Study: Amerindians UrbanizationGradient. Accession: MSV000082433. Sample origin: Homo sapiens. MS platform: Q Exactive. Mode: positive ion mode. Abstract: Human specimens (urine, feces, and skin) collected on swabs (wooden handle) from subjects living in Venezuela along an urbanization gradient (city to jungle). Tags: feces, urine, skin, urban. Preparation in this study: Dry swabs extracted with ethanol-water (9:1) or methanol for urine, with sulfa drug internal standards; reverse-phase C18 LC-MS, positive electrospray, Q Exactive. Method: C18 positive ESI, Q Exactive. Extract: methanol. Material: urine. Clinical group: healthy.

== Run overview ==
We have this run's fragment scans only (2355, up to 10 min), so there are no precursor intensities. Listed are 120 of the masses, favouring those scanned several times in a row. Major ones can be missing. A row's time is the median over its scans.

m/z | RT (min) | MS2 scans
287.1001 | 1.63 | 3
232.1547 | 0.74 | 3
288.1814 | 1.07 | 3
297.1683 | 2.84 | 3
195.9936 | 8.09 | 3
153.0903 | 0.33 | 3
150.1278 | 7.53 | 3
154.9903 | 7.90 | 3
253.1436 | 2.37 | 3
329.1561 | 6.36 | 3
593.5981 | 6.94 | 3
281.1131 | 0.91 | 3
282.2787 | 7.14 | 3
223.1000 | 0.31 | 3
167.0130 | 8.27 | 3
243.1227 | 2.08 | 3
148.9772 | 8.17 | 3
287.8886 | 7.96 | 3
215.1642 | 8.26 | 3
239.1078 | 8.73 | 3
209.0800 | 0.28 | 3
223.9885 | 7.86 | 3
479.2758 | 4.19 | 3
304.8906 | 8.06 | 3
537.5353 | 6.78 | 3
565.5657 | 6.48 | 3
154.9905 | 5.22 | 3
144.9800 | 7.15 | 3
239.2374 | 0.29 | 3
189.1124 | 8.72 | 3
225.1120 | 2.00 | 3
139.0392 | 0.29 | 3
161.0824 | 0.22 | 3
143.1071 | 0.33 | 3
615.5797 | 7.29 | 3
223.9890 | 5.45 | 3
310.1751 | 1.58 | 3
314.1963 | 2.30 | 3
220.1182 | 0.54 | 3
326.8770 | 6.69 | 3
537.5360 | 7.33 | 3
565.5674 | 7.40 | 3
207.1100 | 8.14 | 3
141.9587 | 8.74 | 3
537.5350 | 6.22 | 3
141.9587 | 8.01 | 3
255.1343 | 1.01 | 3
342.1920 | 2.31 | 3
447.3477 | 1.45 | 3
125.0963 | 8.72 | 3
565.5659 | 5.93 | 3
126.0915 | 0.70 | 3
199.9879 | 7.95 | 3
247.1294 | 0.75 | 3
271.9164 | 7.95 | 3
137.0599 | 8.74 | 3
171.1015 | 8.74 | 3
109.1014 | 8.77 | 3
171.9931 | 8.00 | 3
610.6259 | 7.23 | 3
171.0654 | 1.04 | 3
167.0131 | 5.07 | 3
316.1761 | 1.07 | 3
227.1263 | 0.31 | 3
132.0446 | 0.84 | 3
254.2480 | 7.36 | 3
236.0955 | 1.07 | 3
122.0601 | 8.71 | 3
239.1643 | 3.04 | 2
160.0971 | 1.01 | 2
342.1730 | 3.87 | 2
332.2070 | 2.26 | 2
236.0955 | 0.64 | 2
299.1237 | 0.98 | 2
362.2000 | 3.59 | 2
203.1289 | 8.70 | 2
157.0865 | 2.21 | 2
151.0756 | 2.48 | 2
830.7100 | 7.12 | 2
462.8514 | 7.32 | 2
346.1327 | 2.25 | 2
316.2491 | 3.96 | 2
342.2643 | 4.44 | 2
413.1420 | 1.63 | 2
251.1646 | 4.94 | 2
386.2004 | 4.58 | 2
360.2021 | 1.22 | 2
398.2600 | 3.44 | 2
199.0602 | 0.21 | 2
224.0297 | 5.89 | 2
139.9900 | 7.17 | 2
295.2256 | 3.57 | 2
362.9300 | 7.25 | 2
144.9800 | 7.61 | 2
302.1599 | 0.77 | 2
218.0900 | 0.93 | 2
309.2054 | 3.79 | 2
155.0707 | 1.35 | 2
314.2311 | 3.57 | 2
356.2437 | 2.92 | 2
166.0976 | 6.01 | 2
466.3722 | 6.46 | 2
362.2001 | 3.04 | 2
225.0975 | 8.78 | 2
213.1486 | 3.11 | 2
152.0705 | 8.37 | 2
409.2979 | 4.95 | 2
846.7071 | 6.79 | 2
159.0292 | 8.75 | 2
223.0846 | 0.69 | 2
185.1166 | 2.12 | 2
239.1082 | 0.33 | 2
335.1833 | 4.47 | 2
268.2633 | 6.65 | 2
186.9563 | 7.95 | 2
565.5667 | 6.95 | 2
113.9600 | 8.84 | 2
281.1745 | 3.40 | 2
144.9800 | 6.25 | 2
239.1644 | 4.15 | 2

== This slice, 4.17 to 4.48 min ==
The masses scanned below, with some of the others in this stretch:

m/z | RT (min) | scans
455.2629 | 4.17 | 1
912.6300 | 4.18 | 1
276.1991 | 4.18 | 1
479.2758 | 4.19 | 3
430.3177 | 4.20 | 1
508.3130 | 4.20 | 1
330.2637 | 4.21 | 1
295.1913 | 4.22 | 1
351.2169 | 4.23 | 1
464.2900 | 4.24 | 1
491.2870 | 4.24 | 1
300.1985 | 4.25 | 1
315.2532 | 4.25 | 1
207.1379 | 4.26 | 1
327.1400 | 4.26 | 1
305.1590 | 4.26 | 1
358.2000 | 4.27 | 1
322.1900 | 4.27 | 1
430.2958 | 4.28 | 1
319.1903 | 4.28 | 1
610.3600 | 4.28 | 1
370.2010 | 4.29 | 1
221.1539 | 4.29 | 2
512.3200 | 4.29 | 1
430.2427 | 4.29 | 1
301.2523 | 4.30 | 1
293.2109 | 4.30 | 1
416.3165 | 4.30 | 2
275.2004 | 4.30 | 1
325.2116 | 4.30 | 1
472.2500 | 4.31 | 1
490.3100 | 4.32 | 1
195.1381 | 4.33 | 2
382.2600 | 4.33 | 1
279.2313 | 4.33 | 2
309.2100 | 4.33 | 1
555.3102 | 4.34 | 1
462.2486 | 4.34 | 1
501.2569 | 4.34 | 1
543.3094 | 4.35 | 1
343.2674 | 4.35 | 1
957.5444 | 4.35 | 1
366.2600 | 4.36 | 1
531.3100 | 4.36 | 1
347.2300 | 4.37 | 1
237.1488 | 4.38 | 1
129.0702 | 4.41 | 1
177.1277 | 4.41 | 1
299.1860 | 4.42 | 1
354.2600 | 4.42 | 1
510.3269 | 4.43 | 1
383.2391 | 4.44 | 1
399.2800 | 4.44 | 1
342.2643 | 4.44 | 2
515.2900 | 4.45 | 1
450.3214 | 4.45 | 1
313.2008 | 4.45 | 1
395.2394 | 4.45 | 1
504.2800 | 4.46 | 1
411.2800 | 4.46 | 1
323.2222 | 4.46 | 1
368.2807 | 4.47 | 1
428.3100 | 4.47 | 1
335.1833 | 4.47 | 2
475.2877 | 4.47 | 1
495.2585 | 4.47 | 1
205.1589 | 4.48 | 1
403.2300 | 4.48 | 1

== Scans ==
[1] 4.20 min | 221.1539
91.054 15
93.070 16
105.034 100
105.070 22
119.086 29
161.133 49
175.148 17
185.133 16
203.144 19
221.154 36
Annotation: Composition C14H21O2+; not identified further. (p = 1.00).
Peak assignments: 91.054 C7H7+ (C7H14O2 lost); 93.070 C7H9+ (C7H12O2 lost); 105.034 C7H5O+ (C7H16O lost); 105.070 C8H9+ (C6H12O2 lost); 119.086 C9H11+ (C5H10O2 lost); 161.133 C12H17+ (C2H4O2 lost); 175.148 C13H19+ (CH2O2 lost); 185.133 C14H17+ (2 H2O lost); 203.144 C14H19O+ (H2O lost); 221.154 C14H21O2+ precursor

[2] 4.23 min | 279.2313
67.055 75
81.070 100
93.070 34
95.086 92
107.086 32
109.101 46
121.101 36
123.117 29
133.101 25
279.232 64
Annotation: Composition C18H31O2+; not identified further. (p = 1.00).
Peak assignments: 67.055 C5H7+; 81.070 C6H9+ (C12H22O2 lost); 93.070 C7H9+ (C11H22O2 lost); 95.086 C7H11+ (C11H20O2 lost); 107.086 C8H11+ (C10H20O2 lost); 109.101 C8H13+ (C10H18O2 lost); 121.101 C9H13+ (C9H18O2 lost); 123.117 C9H15+ (C9H16O2 lost); 133.101 C10H13+ (C8H18O2 lost); 279.232 C18H31O2+ precursor

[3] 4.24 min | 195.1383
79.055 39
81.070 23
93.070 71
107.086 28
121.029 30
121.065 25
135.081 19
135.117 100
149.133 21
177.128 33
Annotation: Composition C12H19O2+; not identified further. (p = 1.00).
Peak assignments: 79.055 C6H7+ (C6H12O2 lost); 81.070 C6H9+ (C6H10O2 lost); 93.070 C7H9+ (C5H10O2 lost); 107.086 C8H11+ (C4H8O2 lost); 121.065 C8H9O+ (C4H10O lost); 135.081 C9H11O+ (C3H8O lost); 135.117 C10H15+ (C2H4O2 lost); 149.133 C11H17+ (CH2O2 lost); 177.128 C12H17O+ (H2O lost)

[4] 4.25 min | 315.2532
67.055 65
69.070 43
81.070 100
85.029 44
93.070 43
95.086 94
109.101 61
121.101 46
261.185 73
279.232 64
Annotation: A weak lead: FA 18:1;O2, C18H34O4, [M+H]+. (p = 0.53).
Peak assignments: 67.055 C5H7+; 69.070 C5H9+; 81.070 C6H9+; 85.029 C4H5O2+; 93.070 C7H9+; 95.086 C7H11+; 109.101 C8H13+; 121.101 C9H13+; 279.232 C18H31O2+ (2 H2O lost)

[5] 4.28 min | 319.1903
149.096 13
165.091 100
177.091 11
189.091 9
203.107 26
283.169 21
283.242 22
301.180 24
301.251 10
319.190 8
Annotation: Composition C19H27O4+; not identified further. (p = 1.00).
Peak assignments: 149.096 C10H13O+ (C9H14O3 lost); 165.091 C10H13O2+ (C9H14O2 lost); 177.091 C11H13O2+ (C8H14O2 lost); 189.091 C12H13O2+ (C7H14O2 lost); 203.107 C13H15O2+ (C6H12O2 lost); 283.169 C19H23O2+ (2 H2O lost); 301.180 C19H25O3+ (H2O lost); 319.190 C19H27O4+ precursor

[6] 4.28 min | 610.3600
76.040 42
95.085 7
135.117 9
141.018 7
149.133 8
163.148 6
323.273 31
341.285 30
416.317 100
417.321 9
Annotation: Tentatively CC(CCC(=O)NCC(=O)O)C1CCC2C3CCC4CC(OC5OC(C(=O)O)C(O)C(O)C5O)CCC4(C)C3CCC12C or a related isomer (C32H51NO10, [M+H]+). (p = 0.52). Likely class: Steroids and steroid derivatives.
Peak assignments: 76.040 C2H6NO2+; 95.085 C7H11+; 135.117 C10H15+; 141.018 C6H5O4+; 149.133 C11H17+; 163.148 C12H19+; 323.273 C24H35+; 341.285 C24H37O+; 416.317 C26H42NO3+ (C6H10O7 lost)
Candidates for C32H51NO10 [M+H]+, with the chance of each: CC(CCC(=O)NCC(=O)O)C1CCC2C3CCC4CC(OC5OC(C(=O)O)C(O)C(O)C5O)CCC4(C)C3CCC12C (33%); CC(CCC(=O)NCC(=O)O)C1CCC2C3CCC4CC(OC(=O)C(O)C(O)C(O)C(O)C=O)CCC4(C)C3CCC12C (in silico) (4%); not listed (63%)

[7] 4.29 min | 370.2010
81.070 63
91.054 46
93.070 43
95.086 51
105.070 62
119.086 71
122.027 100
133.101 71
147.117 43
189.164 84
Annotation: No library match. Formula: undetermined. Fragments with one fitting formula: 147.117 C11H15+, 133.101 C10H13+, 119.086 C9H11+, 105.070 C8H9+, 95.086 C7H11+, 93.070 C7H9+, 91.054 C7H7+, 81.070 C6H9+. Commonly read as 91.054 (benzyl or tropylium), though other structures fit.

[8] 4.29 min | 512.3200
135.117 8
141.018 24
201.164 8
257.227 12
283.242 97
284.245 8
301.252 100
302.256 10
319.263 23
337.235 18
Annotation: Ion C27H46NO8+, likely [M+NH4]+ of C27H42O8; structure open. (p = 0.97).
Peak assignments: 135.117 C10H15+; 141.018 C6H5O4+; 201.164 C15H21+; 257.227 C19H29+; 283.242 C21H31+; 301.252 C21H33O+; 319.263 C21H35O2+ (C6H11NO6 lost)
Candidates for C27H42O8 [M+NH4]+, with the chance of each: CC(=O)C1CCC2C3CCC4CC(OC5OC(C(=O)O)C(O)C(O)C5O)CCC4(C)C3CCC12C (in silico) (19%); not listed (81%)

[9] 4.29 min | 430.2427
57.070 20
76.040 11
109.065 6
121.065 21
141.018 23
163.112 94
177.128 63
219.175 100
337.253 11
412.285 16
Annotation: Ion C21H36NO8+, likely [M+NH4]+ of C21H32O8; structure open. (p = 0.96).
Peak assignments: 57.070 C4H9+; 109.065 C7H9O+; 121.065 C8H9O+; 141.018 C6H5O4+; 163.112 C11H15O+; 177.128 C12H17O+; 219.175 C15H23O+

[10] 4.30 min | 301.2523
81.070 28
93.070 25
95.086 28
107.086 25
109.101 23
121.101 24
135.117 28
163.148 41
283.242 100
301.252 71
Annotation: Composition C21H33O+; not identified further. (p = 1.00). Likely class: Steroids and steroid derivatives.
Peak assignments: 81.070 C6H9+; 93.070 C7H9+; 95.086 C7H11+; 107.086 C8H11+ (C13H22O lost); 109.101 C8H13+ (C13H20O lost); 121.101 C9H13+ (C12H20O lost); 135.117 C10H15+ (C11H18O lost); 163.148 C12H19+ (C9H14O lost); 283.242 C21H31+ (H2O lost); 301.252 C21H33O+ precursor

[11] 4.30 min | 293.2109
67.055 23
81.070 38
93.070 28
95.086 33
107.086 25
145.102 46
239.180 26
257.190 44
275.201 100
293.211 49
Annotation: Composition C18H29O3+; not identified further. (p = 0.99).
Peak assignments: 67.055 C5H7+; 81.070 C6H9+; 93.070 C7H9+; 95.086 C7H11+ (C11H18O3 lost); 107.086 C8H11+ (C10H18O3 lost); 145.102 C11H13+ (C7H16O3 lost); 239.180 C18H23+ (3 H2O lost); 257.190 C18H25O+ (2 H2O lost); 275.201 C18H27O2+ (H2O lost); 293.211 C18H29O3+ precursor

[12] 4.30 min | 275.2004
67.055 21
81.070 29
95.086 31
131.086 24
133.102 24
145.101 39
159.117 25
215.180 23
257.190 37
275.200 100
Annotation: Composition C18H27O2+; not identified further. (p = 1.00).
Peak assignments: 67.055 C5H7+; 81.070 C6H9+ (C12H18O2 lost); 95.086 C7H11+ (C11H16O2 lost); 131.086 C10H11+ (C8H16O2 lost); 133.102 C10H13+ (C8H14O2 lost); 145.101 C11H13+ (C7H14O2 lost); 159.117 C12H15+ (C6H12O2 lost); 215.180 C16H23+ (C2H4O2 lost); 257.190 C18H25O+ (H2O lost); 275.200 C18H27O2+ precursor

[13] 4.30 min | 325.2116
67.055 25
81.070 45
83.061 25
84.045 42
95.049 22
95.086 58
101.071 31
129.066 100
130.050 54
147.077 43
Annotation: Ion C17H29N2O4+, likely [M+H]+ of C17H28N2O4; structure open. (p = 0.78). Likely class: Carboxylic acids and derivatives. This scan alone may not settle the call.
Peak assignments: 67.055 C5H7+; 81.070 C6H9+; 83.061 C4H7N2+; 84.045 C4H6NO+; 95.049 C6H7O+; 95.086 C7H11+; 101.071 C4H9N2O+; 129.066 C5H9N2O2+ (C12H20O2 lost); 130.050 C5H8NO3+ (C12H21NO lost); 147.077 C5H11N2O3+ (C12H18O lost)

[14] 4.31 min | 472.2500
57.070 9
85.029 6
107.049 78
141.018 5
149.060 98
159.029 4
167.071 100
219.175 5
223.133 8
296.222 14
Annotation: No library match. Formula: undetermined. Fragments with one fitting formula: 85.029 C4H5O2+, 57.070 C4H9+.

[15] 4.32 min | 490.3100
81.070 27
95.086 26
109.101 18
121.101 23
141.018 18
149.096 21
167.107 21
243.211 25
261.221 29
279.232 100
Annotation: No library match. Formula: undetermined. Fragments with one fitting formula: 149.096 C10H13O+, 121.101 C9H13+, 109.101 C8H13+, 95.086 C7H11+, 81.070 C6H9+.

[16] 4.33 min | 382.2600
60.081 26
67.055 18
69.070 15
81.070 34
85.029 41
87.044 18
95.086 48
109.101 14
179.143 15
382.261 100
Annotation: CAR 14:3;O, C21H35NO5, [M+H]+; acylcarnitine by its class-specific fragments.
Peak assignments: 60.081 C3H10N+; 67.055 C5H7+; 69.070 C5H9+; 81.070 C6H9+; 85.029 C4H5O2+; 87.044 C4H7O2+; 95.086 C7H11+; 109.101 C8H13+; 179.143 C12H19O+; 382.261 C21H36NO5+ precursor

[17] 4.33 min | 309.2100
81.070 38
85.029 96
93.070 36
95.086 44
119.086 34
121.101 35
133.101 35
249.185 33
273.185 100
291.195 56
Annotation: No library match. Formula: undetermined. Fragments with one fitting formula: 133.101 C10H13+, 121.101 C9H13+, 119.086 C9H11+, 95.086 C7H11+, 93.070 C7H9+, 85.029 C4H5O2+, 81.070 C6H9+.

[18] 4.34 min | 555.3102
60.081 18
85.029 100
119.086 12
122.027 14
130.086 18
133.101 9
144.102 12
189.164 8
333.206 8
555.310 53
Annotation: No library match. Tentative formulas, best first: C28H47N2O7S+, score 0.25. Fragments with one fitting formula: 133.101 C10H13+, 119.086 C9H11+, 85.029 C4H5O2+, 60.081 C3H10N+. Commonly read as 85.029 (the acylcarnitine marker), though other structures fit.

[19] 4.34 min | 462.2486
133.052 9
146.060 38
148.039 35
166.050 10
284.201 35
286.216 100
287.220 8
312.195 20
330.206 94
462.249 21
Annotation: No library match. Tentative formulas, best first: C25H36NO7+, score 0.79. Assuming C25H36NO7+: peaks explained: 330.206 C20H28NO3+, 312.195 C20H26NO2+, 286.216 C19H28NO+, 284.201 C19H26NO+, 166.050 C8H8NO3+. Losses from the precursor: C5H8O4 to 330.206, C6H8O6 to 286.216.

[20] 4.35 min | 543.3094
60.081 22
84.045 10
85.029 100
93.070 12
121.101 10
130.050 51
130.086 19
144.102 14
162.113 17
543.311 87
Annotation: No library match. Tentative formulas, best first: C27H47N2O7S+, score 0.40. Fragments with one fitting formula: 130.086 C6H12NO2+, 130.050 C5H8NO3+, 121.101 C9H13+, 93.070 C7H9+, 85.029 C4H5O2+, 84.045 C4H6NO+, 60.081 C3H10N+. Commonly read as 85.029 (the acylcarnitine marker), though other structures fit.

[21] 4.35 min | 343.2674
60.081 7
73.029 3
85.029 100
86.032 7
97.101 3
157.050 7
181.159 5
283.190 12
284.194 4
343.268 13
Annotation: Composition C19H36NO4+; not identified further. What was isolated is the M+1 isotope of that ion. (p = 0.91)

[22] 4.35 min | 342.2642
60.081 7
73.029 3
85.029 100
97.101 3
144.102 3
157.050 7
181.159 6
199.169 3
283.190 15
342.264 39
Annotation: Level 3: CAR 12:1 | C19H35NO4 | [M+H]+.
Peak assignments: 60.081 C3H10N+; 85.029 C4H5O2+; 157.050 C7H9O4+ (C12H27N lost); 181.159 C12H21O+ (C7H15NO3 lost); 283.190 C16H27O4+ (C3H9N lost); 342.264 C19H36NO4+ precursor

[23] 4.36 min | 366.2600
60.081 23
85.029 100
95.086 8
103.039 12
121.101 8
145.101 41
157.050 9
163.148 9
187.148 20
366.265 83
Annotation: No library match. Tentative formulas, best first: C16H36N3O6+, score 0.34. Fragments with one fitting formula: 163.148 C12H19+, 145.101 C11H13+, 121.101 C9H13+, 103.039 C4H7O3+, 95.086 C7H11+, 85.029 C4H5O2+, 60.081 C3H10N+. Commonly read as 85.029 (the acylcarnitine marker), though other structures fit.

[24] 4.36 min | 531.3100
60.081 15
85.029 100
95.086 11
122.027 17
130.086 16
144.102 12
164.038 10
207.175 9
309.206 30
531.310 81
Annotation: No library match. Tentative formulas, best first: C26H47N2O7S+, score 0.45. Fragments with one fitting formula: 130.086 C6H12NO2+, 95.086 C7H11+, 85.029 C4H5O2+, 60.081 C3H10N+. Commonly read as 85.029 (the acylcarnitine marker), though other structures fit.

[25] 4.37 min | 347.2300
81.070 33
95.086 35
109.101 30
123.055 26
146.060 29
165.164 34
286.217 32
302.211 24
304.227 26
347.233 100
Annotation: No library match. Tentative formulas, best first: C15H31N4O5+, score 0.18. Fragments with one fitting formula: 165.164 C12H21+, 109.101 C8H13+, 95.086 C7H11+, 81.070 C6H9+.

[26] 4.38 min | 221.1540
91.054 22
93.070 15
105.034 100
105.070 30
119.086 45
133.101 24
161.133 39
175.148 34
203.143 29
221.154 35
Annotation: Composition C14H21O2+; not identified further. (p = 1.00).
Peak assignments: 91.054 C7H7+ (C7H14O2 lost); 93.070 C7H9+ (C7H12O2 lost); 105.034 C7H5O+ (C7H16O lost); 105.070 C8H9+ (C6H12O2 lost); 119.086 C9H11+ (C5H10O2 lost); 133.101 C10H13+ (C4H8O2 lost); 161.133 C12H17+ (C2H4O2 lost); 175.148 C13H19+ (CH2O2 lost); 203.143 C14H19O+ (H2O lost); 221.154 C14H21O2+ precursor

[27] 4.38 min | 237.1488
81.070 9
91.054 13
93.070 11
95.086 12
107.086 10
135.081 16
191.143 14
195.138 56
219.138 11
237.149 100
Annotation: Composition C14H21O3+; not identified further. (p = 1.00).
Peak assignments: 81.070 C6H9+ (C8H12O3 lost); 91.054 C7H7+ (C7H14O3 lost); 93.070 C7H9+ (C7H12O3 lost); 95.086 C7H11+ (C7H10O3 lost); 107.086 C8H11+ (C6H10O3 lost); 135.081 C9H11O+ (C5H10O2 lost); 191.143 C13H19O+ (CH2O2 lost); 195.138 C12H19O2+ (C2H2O lost); 219.138 C14H19O2+ (H2O lost); 237.149 C14H21O3+ precursor

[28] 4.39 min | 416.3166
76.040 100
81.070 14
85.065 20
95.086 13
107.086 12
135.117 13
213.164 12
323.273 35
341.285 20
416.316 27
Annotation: Glycolithocholic acid, C26H43NO4, [M+H-H2O]+, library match (level 2). SMILES CC(CCC(=O)NCC(=O)O)C1CCC2C3CCC4CC(O)CCC4(C)C3CCC12C.
Peak assignments: 76.040 C2H6NO2+; 81.070 C6H9+; 85.065 C5H9O+; 95.086 C7H11+; 107.086 C8H11+; 135.117 C10H15+; 213.164 C16H21+; 323.273 C24H35+ (C2H7NO3 lost); 341.285 C24H37O+ (C2H5NO2 lost); 416.316 C26H42NO3+ precursor

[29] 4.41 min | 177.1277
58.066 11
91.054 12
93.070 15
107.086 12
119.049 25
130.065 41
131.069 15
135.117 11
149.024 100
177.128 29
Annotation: Composition C12H17O+; not identified further. Some main peaks are unassigned, so the spectrum may be mixed.

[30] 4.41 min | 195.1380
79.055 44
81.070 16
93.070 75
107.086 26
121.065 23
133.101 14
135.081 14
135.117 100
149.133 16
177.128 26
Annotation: Composition C12H19O2+; not identified further. (p = 1.00).
Peak assignments: 79.055 C6H7+ (C6H12O2 lost); 81.070 C6H9+ (C6H10O2 lost); 93.070 C7H9+ (C5H10O2 lost); 107.086 C8H11+ (C4H8O2 lost); 121.065 C8H9O+ (C4H10O lost); 133.101 C10H13+ (C2H6O2 lost); 135.081 C9H11O+ (C3H8O lost); 135.117 C10H15+ (C2H4O2 lost); 149.133 C11H17+ (CH2O2 lost); 177.128 C12H17O+ (H2O lost)

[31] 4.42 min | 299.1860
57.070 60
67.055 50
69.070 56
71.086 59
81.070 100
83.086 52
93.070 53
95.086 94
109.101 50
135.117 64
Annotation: Tentative composition C16H27O5+. (p = 0.57).
Peak assignments: 57.070 C4H9+; 67.055 C5H7+; 69.070 C5H9+; 71.086 C5H11+; 81.070 C6H9+; 83.086 C6H11+; 93.070 C7H9+; 95.086 C7H11+; 109.101 C8H13+ (C8H14O5 lost); 135.117 C10H15+ (C6H12O5 lost)

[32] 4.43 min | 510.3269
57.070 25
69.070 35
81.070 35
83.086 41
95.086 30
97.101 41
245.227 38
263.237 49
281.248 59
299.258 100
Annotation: Ion C24H48NO10+, likely [M+NH4]+ of C24H44O10; structure open. (p = 0.93).
Peak assignments: 57.070 C4H9+; 69.070 C5H9+; 81.070 C6H9+; 83.086 C6H11+; 95.086 C7H11+; 97.101 C7H13+; 245.227 C18H29+; 263.237 C18H31O+; 281.248 C18H33O2+; 299.258 C18H35O3+

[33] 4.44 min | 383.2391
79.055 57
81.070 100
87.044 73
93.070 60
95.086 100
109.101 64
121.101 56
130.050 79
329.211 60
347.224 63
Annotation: Tentative composition C19H36NaO6+. This ion alone may not settle the call. (p = 0.59).
Peak assignments: 79.055 C6H7+; 81.070 C6H9+; 87.044 C4H7O2+; 93.070 C7H9+; 95.086 C7H11+; 109.101 C8H13+; 121.101 C9H13+

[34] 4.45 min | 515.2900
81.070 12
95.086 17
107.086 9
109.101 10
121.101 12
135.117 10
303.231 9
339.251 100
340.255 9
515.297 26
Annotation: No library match. Formula: undetermined. Fragments with one fitting formula: 135.117 C10H15+, 121.101 C9H13+, 109.101 C8H13+, 107.086 C8H11+, 95.086 C7H11+, 81.070 C6H9+.

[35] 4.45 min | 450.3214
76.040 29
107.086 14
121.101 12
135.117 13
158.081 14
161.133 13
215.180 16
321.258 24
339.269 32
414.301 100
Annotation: C26H43NO5, seen as [M+H]+. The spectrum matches Glycoursodeoxycholic acid, CC(CCC(=O)NCC(=O)O)C1CCC2C3C(O)CC4CC(O)CCC4(C)C3CCC12C (MSI level 2). Could also be glycodeoxycholic acid (CC(CCC(=O)NCC(=O)O)C1CCC2C3CCC4CC(O)CCC4(C)C3CC(O)C12C).
Peak assignments: 76.040 C2H6NO2+; 107.086 C8H11+; 121.101 C9H13+; 135.117 C10H15+; 158.081 C7H12NO3+; 161.133 C12H17+; 215.180 C16H23+; 321.258 C24H33+; 339.269 C24H35O+; 414.301 C26H40NO3+ (2 H2O lost)

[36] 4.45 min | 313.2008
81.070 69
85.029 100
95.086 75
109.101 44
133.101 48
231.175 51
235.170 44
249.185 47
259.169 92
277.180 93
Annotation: Tentative composition C17H29O5+. (p = 0.63).
Peak assignments: 81.070 C6H9+; 85.029 C4H5O2+; 95.086 C7H11+; 109.101 C8H13+; 133.101 C10H13+ (C7H16O5 lost); 231.175 C16H23O+; 235.170 C15H23O2+ (C2H6O3 lost); 249.185 C16H25O2+ (CH2O2 + H2O lost); 259.169 C17H23O2+ (3 H2O lost); 277.180 C17H25O3+ (2 H2O lost)

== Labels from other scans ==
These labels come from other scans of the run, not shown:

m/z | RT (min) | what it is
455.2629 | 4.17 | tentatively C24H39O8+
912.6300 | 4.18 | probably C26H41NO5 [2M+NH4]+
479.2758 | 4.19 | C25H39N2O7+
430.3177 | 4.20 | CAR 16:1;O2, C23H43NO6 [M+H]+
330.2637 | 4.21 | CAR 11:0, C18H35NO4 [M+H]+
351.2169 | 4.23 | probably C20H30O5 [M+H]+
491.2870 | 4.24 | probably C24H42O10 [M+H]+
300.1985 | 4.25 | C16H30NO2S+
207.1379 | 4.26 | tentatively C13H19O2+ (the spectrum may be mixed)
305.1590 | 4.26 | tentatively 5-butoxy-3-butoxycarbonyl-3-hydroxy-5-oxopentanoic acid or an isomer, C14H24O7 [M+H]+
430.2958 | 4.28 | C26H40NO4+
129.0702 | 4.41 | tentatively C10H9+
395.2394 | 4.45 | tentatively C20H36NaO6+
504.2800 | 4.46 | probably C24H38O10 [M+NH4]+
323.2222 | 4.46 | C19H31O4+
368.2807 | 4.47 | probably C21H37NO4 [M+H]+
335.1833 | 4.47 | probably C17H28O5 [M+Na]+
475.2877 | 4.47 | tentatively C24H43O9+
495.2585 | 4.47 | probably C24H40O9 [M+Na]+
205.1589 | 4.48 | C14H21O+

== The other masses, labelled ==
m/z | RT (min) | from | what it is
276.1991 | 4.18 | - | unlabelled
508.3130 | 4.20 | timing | probably [M+NH4]+ of the molecule that gives 491.2870 (C24H42O10)
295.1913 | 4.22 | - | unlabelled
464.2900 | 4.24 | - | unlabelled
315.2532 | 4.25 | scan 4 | tentatively FA 18:1;O2, C18H34O4 [M+H]+
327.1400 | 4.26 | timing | probably [M+Na]+ of the molecule that gives 305.1590 (C14H24O7)
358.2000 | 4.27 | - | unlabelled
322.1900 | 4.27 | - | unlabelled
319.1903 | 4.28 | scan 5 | C19H27O4+
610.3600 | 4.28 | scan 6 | tentatively CC(CCC(=O)NCC(=O)O)C1CCC2C3CCC4CC(OC5OC(C(=O)O)C(O)C(O)C5O)CCC4(C)C3CCC12C or an isomer, C32H51NO10 [M+H]+
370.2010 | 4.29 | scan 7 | unlabelled
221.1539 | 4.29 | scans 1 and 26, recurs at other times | C14H21O2+ (perhaps background, or a peak's tail)
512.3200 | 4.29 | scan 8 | probably C27H42O8 [M+NH4]+
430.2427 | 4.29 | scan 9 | probably C21H32O8 [M+NH4]+
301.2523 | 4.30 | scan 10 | C21H33O+
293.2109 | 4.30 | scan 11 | C18H29O3+
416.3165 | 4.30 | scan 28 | putatively Glycolithocholic acid, C26H43NO4 [M+H-H2O]+
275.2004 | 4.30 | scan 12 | C18H27O2+
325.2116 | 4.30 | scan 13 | probably C17H28N2O4 [M+H]+
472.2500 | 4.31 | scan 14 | unlabelled
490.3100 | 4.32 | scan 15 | unlabelled
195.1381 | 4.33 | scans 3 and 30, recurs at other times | C12H19O2+ (perhaps background, or a peak's tail)
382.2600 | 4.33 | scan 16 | CAR 14:3;O, C21H35NO5 [M+H]+
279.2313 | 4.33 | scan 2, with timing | probably [M+H-2H2O]+ of the molecule that gives 315.2532 (tentatively FA 18:1;O2)
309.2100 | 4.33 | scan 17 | unlabelled
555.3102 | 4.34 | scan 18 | unlabelled
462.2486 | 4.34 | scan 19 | unlabelled
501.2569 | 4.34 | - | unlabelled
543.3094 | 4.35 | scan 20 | unlabelled
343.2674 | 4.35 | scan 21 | perhaps an isotope peak of C19H36NO4+
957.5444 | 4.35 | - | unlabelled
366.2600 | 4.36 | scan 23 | unlabelled
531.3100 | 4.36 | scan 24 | unlabelled
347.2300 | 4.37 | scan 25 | unlabelled
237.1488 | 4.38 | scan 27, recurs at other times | C14H21O3+ (perhaps background, or a peak's tail)
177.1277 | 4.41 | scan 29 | probably C12H17O+ (the spectrum may be mixed)
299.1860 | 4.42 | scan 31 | tentatively C16H27O5+
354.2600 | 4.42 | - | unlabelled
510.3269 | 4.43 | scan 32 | probably C24H44O10 [M+NH4]+
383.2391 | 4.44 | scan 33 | tentatively C19H36NaO6+
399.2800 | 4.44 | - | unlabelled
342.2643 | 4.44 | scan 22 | CAR 12:1, C19H35NO4 [M+H]+
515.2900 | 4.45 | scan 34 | unlabelled
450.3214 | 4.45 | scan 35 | putatively Glycoursodeoxycholic acid or an isomer, C26H43NO5 [M+H]+
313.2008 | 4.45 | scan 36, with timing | probably [M+H]+ of the molecule that gives 335.1833 (C17H28O5)
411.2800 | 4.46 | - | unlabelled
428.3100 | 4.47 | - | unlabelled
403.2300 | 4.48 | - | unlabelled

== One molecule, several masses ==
- At 4.24 min, 2 masses probably come from one molecule, C24H42O10: 491.2870 [M+H]+ and 508.3130 [M+NH4]+.
- At 4.25 min, 2 masses probably come from one molecule, tentatively FA 18:1;O2 (C18H34O4): 315.2532 [M+H]+ and 279.2313 [M+H-2H2O]+.
- At 4.26 min, 2 masses probably come from one molecule, tentatively 5-butoxy-3-butoxycarbonyl-3-hydroxy-5-oxopentanoic acid or an isomer (C14H24O7): 305.1590 [M+H]+ and 327.1400 [M+Na]+.
- At 4.47 min, 2 masses probably come from one molecule, C17H28O5: 335.1833 [M+Na]+ and 313.2008 [M+H]+.